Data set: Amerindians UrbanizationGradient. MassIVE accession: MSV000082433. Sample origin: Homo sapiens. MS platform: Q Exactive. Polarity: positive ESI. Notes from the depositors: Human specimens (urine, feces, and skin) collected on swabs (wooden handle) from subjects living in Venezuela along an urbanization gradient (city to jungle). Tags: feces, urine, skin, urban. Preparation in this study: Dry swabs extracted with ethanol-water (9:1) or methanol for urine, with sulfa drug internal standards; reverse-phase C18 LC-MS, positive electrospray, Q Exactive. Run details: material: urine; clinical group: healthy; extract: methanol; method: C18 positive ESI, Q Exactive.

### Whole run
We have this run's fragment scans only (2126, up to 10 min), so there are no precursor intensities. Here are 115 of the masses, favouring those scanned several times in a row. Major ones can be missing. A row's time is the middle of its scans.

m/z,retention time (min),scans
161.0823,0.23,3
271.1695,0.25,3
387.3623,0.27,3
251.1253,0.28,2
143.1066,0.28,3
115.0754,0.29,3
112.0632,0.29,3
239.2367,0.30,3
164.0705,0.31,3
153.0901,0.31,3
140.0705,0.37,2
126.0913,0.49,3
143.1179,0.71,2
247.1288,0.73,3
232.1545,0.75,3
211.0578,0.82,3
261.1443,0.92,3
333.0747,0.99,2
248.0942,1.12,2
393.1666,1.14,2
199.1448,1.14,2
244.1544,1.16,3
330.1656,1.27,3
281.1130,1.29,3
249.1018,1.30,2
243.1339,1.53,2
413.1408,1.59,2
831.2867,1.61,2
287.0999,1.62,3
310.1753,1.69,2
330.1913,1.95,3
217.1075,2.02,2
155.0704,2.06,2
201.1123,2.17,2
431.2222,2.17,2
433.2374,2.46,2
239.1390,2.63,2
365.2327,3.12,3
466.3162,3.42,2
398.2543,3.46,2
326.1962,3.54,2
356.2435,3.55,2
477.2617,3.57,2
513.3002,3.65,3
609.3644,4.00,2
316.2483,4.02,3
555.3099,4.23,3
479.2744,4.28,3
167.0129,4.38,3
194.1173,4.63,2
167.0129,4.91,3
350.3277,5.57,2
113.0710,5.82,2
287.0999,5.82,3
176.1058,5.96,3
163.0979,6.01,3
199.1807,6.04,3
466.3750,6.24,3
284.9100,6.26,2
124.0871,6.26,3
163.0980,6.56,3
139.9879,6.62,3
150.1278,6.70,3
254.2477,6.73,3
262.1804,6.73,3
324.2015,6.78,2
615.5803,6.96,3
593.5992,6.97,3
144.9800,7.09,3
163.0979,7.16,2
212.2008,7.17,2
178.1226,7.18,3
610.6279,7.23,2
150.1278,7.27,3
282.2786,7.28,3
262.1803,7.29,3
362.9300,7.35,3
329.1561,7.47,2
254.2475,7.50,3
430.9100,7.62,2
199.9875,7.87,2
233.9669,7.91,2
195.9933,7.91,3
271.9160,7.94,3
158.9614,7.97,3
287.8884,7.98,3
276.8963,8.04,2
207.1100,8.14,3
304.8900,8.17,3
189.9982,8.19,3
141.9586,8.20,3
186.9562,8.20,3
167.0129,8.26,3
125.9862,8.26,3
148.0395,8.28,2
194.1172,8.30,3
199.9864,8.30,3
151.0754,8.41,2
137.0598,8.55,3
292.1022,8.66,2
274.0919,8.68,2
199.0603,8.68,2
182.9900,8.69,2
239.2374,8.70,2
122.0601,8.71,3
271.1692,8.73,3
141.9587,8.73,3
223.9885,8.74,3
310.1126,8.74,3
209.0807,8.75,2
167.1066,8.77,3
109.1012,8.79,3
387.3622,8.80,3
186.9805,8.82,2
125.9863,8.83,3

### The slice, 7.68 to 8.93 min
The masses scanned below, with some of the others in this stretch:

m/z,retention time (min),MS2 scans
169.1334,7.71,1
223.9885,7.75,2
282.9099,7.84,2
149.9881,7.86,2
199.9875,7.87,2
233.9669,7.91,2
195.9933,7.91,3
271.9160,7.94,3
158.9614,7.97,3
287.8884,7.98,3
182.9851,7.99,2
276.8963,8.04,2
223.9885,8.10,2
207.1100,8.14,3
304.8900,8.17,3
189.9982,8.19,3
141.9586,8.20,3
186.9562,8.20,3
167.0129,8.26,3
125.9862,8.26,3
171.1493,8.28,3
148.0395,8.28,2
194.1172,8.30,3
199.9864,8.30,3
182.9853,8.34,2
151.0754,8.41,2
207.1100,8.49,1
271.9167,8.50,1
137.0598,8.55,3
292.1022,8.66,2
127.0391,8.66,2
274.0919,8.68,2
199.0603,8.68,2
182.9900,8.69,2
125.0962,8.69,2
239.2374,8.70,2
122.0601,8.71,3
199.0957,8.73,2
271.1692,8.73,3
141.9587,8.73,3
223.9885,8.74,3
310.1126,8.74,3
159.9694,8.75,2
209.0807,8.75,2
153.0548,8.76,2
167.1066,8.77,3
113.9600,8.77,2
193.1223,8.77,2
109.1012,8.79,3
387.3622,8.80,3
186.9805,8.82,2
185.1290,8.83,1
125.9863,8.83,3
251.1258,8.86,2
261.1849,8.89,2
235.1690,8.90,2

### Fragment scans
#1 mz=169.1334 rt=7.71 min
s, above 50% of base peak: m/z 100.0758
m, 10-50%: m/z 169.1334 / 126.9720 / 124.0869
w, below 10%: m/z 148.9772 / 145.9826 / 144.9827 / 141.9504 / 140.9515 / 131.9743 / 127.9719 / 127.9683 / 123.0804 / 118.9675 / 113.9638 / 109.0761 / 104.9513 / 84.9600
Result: Ion C9H17N2O+, likely [M+H]+ of C9H16N2O; structure open. (p = 0.82).
Peak formulas, by exact mass:
- 100.0758 C5H10NO+
- 109.0761 C6H9N2+
- 123.0804 C8H11O+
- 169.1334 precursor

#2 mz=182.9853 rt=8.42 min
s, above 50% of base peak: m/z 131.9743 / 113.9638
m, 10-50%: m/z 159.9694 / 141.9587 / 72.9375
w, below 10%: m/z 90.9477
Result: Likely inorganic or metal-containing ion. (p = 0.80)

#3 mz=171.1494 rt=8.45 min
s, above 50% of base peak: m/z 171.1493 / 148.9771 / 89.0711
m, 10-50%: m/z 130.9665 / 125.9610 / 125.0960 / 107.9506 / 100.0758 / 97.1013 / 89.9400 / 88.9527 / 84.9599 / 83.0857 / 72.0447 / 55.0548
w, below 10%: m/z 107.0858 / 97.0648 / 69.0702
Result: Ion formula probably C9H19N2O+.

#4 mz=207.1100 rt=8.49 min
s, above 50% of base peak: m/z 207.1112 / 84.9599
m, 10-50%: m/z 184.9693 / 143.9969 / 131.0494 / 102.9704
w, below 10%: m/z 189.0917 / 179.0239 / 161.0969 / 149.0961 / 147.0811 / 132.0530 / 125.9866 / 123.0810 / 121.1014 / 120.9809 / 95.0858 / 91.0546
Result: Ion formula probably C9H16N2NaO2+. Another ion of the same compound would help confirm this. Some main peaks are unassigned, so the spectrum may be mixed.

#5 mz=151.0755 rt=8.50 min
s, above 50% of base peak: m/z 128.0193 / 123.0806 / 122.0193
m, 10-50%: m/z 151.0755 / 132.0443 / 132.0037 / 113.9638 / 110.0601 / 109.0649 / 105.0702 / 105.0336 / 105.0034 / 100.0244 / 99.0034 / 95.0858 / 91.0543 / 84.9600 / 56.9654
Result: The ion is C9H11O2+. Possibly formed in the source. Some main peaks are unassigned, so the spectrum may be mixed.

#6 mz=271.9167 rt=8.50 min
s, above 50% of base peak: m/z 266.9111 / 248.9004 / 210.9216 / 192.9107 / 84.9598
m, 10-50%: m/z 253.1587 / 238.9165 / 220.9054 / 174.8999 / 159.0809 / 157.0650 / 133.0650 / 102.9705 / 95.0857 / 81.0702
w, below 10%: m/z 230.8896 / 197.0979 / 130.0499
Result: Likely inorganic or metal-containing ion. (p = 0.80)

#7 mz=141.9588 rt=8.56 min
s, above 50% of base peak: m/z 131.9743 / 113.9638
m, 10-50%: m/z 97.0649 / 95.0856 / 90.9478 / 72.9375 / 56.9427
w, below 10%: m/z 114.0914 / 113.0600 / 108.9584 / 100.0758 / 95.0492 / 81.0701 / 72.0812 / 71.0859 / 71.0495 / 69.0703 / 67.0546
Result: Likely inorganic or metal-containing ion. (p = 0.80)

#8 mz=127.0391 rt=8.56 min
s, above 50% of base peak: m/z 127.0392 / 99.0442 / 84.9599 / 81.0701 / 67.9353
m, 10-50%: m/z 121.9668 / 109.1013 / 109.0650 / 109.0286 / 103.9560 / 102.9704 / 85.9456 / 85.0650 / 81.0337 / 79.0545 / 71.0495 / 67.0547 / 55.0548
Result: The ion is C6H7O3+. This scan alone may not settle the call. Some main peaks are unassigned, so the spectrum may be mixed.

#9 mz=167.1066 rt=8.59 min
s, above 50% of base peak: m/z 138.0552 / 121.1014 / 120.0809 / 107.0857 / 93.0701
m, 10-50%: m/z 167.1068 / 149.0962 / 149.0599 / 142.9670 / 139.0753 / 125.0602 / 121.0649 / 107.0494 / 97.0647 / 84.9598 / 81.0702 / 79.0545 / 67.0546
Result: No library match. Ranked ion formulas (unconfirmed): C10H15O2+ 0.89. Assuming C10H15O2+: assigned ions: 149.0962 C10H13O+, 139.0753 C8H11O2+, 125.0602 C7H9O2+, 121.1014 C9H13+, 121.0649 C8H9O+, 107.0857 C8H11+, 107.0494 C7H7O+, 97.0647 C6H9O+, 93.0701 C7H9+, 81.0702 C6H9+, 79.0545 C6H7+, 67.0546 C5H7+. Precursor loses H2O to 149.0962, CH2O2 to 121.1014, C2H6O to 121.0649, C2H4O2 to 107.0857.

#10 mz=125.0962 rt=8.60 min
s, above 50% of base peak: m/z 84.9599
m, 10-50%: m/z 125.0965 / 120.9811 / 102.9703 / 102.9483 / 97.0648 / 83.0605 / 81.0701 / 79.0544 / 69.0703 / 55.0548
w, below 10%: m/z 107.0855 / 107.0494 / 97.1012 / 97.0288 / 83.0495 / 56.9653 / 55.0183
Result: The ion is C8H13O+. Some main peaks are unassigned, so the spectrum may be mixed.

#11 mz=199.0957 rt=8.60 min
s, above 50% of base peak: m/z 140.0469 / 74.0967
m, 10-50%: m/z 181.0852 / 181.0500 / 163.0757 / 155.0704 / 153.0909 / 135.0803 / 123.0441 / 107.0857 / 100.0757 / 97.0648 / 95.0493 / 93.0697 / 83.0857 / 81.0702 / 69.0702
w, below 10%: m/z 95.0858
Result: Ion C10H15O4+, likely [M+H]+ of C10H14O4; structure open. (p = 0.79).
Peak formulas, by exact mass:
- 69.0702 C5H9+
- 81.0702 C6H9+
- 83.0857 C6H11+
- 93.0697 C7H9+
- 95.0493 C6H7O+
- 95.0858 C7H11+
- 97.0648 C6H9O+
- 107.0857 C8H11+
- 123.0441 C7H7O2+
- 135.0803 C9H11O+
- 140.0469 C7H8O3+•
- 153.0909 C9H13O2+
- 155.0704 C8H11O3+
- 163.0757 C10H11O2+
- 181.0852 C10H13O3+

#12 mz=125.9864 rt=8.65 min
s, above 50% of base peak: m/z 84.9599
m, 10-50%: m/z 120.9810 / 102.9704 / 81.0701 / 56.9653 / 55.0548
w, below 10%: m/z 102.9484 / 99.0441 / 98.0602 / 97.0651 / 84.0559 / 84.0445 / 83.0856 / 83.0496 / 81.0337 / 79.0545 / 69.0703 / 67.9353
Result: Likely inorganic or metal-containing ion. This scan alone may not settle the call. (p = 0.78)

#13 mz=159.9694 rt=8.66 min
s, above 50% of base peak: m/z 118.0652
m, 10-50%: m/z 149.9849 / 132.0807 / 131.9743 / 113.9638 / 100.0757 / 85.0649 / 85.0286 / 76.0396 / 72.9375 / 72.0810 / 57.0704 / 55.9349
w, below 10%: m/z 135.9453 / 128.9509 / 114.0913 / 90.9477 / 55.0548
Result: Probably not a sample metabolite as such: iron adduct ion, FeC3H6NO3+. (p = 0.97)

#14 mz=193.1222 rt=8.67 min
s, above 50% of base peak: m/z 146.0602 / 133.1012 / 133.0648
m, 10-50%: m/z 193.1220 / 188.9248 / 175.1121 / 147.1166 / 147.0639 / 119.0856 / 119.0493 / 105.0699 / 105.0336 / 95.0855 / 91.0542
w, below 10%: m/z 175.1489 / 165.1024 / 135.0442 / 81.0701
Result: The ion is C12H17O2+. (p = 1.00).
Peak formulas, by exact mass:
- 81.0701 C6H9+
- 91.0542 C7H7+
- 95.0855 C7H11+
- 105.0336 C7H5O+
- 105.0699 C8H9+
- 119.0493 C8H7O+
- 119.0856 C9H11+
- 133.0648 C9H9O+
- 133.1012 C10H13+
- 135.0442 C8H7O2+
- 147.1166 C11H15+
- 175.1121 C12H15O+
- 193.1220 precursor
Possible structures (probability):
- Jasmonic acid, CCC=CCC1C(=O)CCC1CC(=O)O as [M+H-H2O]+, p=27%
- CC1(C)C2CC=C(C=CC(=O)O)C1C2 as [M+H]+, p=8%
- other, p=65%

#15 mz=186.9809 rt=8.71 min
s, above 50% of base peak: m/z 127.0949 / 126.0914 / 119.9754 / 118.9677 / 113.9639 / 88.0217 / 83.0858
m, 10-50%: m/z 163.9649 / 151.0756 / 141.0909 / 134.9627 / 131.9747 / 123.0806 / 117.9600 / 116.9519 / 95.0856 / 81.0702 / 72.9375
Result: Likely inorganic or metal-containing ion. This scan alone may not settle the call. (p = 0.78)

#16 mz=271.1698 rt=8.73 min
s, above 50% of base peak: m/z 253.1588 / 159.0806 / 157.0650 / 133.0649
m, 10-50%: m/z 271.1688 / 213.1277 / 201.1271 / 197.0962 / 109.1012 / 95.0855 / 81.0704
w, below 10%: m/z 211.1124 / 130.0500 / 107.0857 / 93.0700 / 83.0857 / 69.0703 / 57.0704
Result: Likely Estrone, CC12CCC3c4ccc(O)cc4CCC3C1CCC2=O or a close isomer (C18H22O2, [M+H]+). (p = 0.80). Likely class: Steroids and steroid derivatives.
Peak formulas, by exact mass:
- 57.0704 C4H9+
- 69.0703 C5H9+
- 81.0704 C6H9+
- 83.0857 C6H11+
- 93.0700 C7H9+
- 95.0855 C7H11+
- 107.0857 C8H11+
- 109.1012 C8H13+
- 133.0649 C9H9O+
- 157.0650 C11H9O+
- 159.0806 C11H11O+
- 197.0962 C14H13O+
- 201.1271 C14H17O+
- 211.1124 C15H15O+
- 213.1277 C15H17O+
- 253.1588 C18H21O+
- 271.1688 precursor
Possible structures for C18H22O2 [M+H]+ (probability):
- Estrone, CC12CCC3c4ccc(O)cc4CCC3C1CCC2=O, p=26%
- CC12CCC(=O)C1C1CCc3cc(O)ccc3C1CC2, p=5%
- CC12CCC3c4ccc(O)cc4CCC3C1CC(=O)C2, p=3%
- CC12CCC3c4ccc(O)cc4CCC3C1CC1OC12, p=3%
- other, p=63%

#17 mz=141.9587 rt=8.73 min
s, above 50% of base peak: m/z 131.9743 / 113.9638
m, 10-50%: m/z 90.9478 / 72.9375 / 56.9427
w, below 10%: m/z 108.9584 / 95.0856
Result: Likely inorganic or metal-containing ion. (p = 0.80)

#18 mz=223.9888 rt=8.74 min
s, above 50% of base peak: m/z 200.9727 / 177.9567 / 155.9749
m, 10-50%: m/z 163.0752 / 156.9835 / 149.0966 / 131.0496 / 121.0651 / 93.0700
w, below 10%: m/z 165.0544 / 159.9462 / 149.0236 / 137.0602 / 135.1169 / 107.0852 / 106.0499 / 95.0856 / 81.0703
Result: Likely inorganic or metal-containing ion. (p = 0.80)

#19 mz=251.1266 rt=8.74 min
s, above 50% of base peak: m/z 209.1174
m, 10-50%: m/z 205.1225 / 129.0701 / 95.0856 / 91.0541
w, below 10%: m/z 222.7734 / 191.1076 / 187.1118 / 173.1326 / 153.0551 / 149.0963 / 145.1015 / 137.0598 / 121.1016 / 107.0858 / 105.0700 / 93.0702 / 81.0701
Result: Ion C14H19O4+, likely [M+H]+ of C14H18O4; structure open. This scan alone may not settle the call. (p = 0.70).
Peak formulas, by exact mass:
- 81.0701 C6H9+
- 91.0541 C7H7+
- 93.0702 C7H9+
- 95.0856 C7H11+
- 105.0700 C8H9+
- 107.0858 C8H11+
- 121.1016 C9H13+
- 129.0701 C10H9+
- 137.0598 C8H9O2+
- 145.1015 C11H13+
- 149.0963 C10H13O+
- 153.0551 C8H9O3+
- 173.1326 C13H17+
- 187.1118 C13H15O+
- 191.1076 C12H15O2+
- 205.1225 C13H17O2+
- 209.1174 C12H17O3+

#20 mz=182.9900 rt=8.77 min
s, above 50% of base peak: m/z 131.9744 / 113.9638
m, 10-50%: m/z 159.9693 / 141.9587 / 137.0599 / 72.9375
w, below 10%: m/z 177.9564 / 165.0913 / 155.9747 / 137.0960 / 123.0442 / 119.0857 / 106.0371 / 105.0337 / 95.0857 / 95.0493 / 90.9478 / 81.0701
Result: Likely inorganic or metal-containing ion. This scan alone may not settle the call. (p = 0.78)

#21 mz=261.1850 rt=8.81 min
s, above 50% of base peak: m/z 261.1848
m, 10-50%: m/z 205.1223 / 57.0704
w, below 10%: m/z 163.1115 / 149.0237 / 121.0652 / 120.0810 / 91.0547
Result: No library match. No confident formula. Precursor loses C4H8 to 205.1223. By mass alone: 121.0652 C8H9O+, 91.0547 C7H7+, 57.0704 C4H9+.

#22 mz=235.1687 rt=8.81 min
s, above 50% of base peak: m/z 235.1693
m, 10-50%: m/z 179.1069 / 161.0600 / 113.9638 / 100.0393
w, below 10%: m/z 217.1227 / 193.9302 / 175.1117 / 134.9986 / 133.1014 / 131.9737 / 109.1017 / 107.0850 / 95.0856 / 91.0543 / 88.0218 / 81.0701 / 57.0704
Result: Ion C15H23O2+, likely [M+H]+ of C15H22O2; structure open.

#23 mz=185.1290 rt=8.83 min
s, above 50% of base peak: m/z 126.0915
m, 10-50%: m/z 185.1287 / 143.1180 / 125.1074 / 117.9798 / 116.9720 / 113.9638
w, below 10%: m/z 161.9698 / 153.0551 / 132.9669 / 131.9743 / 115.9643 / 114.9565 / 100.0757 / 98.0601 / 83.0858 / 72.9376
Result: Ion C9H17N2O2+, likely [M+H]+ of C9H16N2O2; structure open. (p = 0.86).
Peak formulas, by exact mass:
- 83.0858 C6H11+
- 98.0601 C5H8NO+
- 100.0757 C5H10NO+
- 125.1074 C7H13N2+
- 126.0915 C7H12NO+
- 143.1180 C7H15N2O+
- 185.1287 precursor

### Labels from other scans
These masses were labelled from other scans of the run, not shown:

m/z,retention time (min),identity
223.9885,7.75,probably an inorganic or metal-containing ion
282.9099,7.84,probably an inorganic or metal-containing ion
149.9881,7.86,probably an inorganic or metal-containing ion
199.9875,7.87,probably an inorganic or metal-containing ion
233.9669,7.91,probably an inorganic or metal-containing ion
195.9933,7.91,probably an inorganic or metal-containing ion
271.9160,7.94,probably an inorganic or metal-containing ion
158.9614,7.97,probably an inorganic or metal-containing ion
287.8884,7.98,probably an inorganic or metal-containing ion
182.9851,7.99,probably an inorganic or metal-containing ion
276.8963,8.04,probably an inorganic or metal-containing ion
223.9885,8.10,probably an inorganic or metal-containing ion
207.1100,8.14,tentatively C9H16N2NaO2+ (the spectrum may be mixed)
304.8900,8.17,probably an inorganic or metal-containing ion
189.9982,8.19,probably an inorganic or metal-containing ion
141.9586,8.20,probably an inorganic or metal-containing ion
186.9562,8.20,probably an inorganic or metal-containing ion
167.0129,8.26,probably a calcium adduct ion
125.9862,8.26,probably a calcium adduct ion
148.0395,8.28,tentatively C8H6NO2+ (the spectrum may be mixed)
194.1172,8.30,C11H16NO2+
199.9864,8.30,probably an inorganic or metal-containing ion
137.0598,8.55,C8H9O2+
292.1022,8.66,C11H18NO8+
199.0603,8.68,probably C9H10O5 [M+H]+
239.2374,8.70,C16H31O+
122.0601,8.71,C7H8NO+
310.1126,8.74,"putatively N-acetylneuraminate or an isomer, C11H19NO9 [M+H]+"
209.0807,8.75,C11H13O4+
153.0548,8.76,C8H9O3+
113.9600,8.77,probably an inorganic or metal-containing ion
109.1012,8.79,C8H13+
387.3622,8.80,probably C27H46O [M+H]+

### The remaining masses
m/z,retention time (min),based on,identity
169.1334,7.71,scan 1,probably C9H16N2O [M+H]+
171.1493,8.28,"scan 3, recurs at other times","tentatively C9H19N2O+ (perhaps background, or a peak's tail)"
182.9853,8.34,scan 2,probably an inorganic or metal-containing ion
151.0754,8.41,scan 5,probably C9H11O2+ (the spectrum may be mixed)
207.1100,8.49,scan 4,tentatively C9H16N2NaO2+ (the spectrum may be mixed)
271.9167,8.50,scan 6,probably an inorganic or metal-containing ion
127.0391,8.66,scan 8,probably C6H7O3+ (the spectrum may be mixed)
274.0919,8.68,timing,probably [M+H-2H2O]+ of the molecule that gives 310.1126 (putatively N-acetylneuraminate or an isomer)
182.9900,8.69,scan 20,probably an inorganic or metal-containing ion
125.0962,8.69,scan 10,probably C8H13O+ (the spectrum may be mixed)
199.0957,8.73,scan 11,probably C10H14O4 [M+H]+
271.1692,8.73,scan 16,"likely Estrone or an isomer, C18H22O2 [M+H]+"
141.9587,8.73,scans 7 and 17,probably an inorganic or metal-containing ion
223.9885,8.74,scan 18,probably an inorganic or metal-containing ion
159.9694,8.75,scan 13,probably an iron adduct ion
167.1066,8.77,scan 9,unknown
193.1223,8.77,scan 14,C12H17O2+
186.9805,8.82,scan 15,probably an inorganic or metal-containing ion
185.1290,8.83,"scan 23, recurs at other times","probably C9H16N2O2 [M+H]+ (perhaps background, or a peak's tail)"
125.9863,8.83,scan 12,probably an inorganic or metal-containing ion
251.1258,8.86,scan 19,probably C14H18O4 [M+H]+
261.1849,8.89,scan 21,unknown
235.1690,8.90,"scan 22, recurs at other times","probably C15H22O2 [M+H]+ (perhaps background, or a peak's tail)"

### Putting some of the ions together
- At 8.74 min, 2 masses probably come from one molecule, putatively N-acetylneuraminate or an isomer (C11H19NO9): 310.1126 [M+H]+ and 274.0919 [M+H-2H2O]+.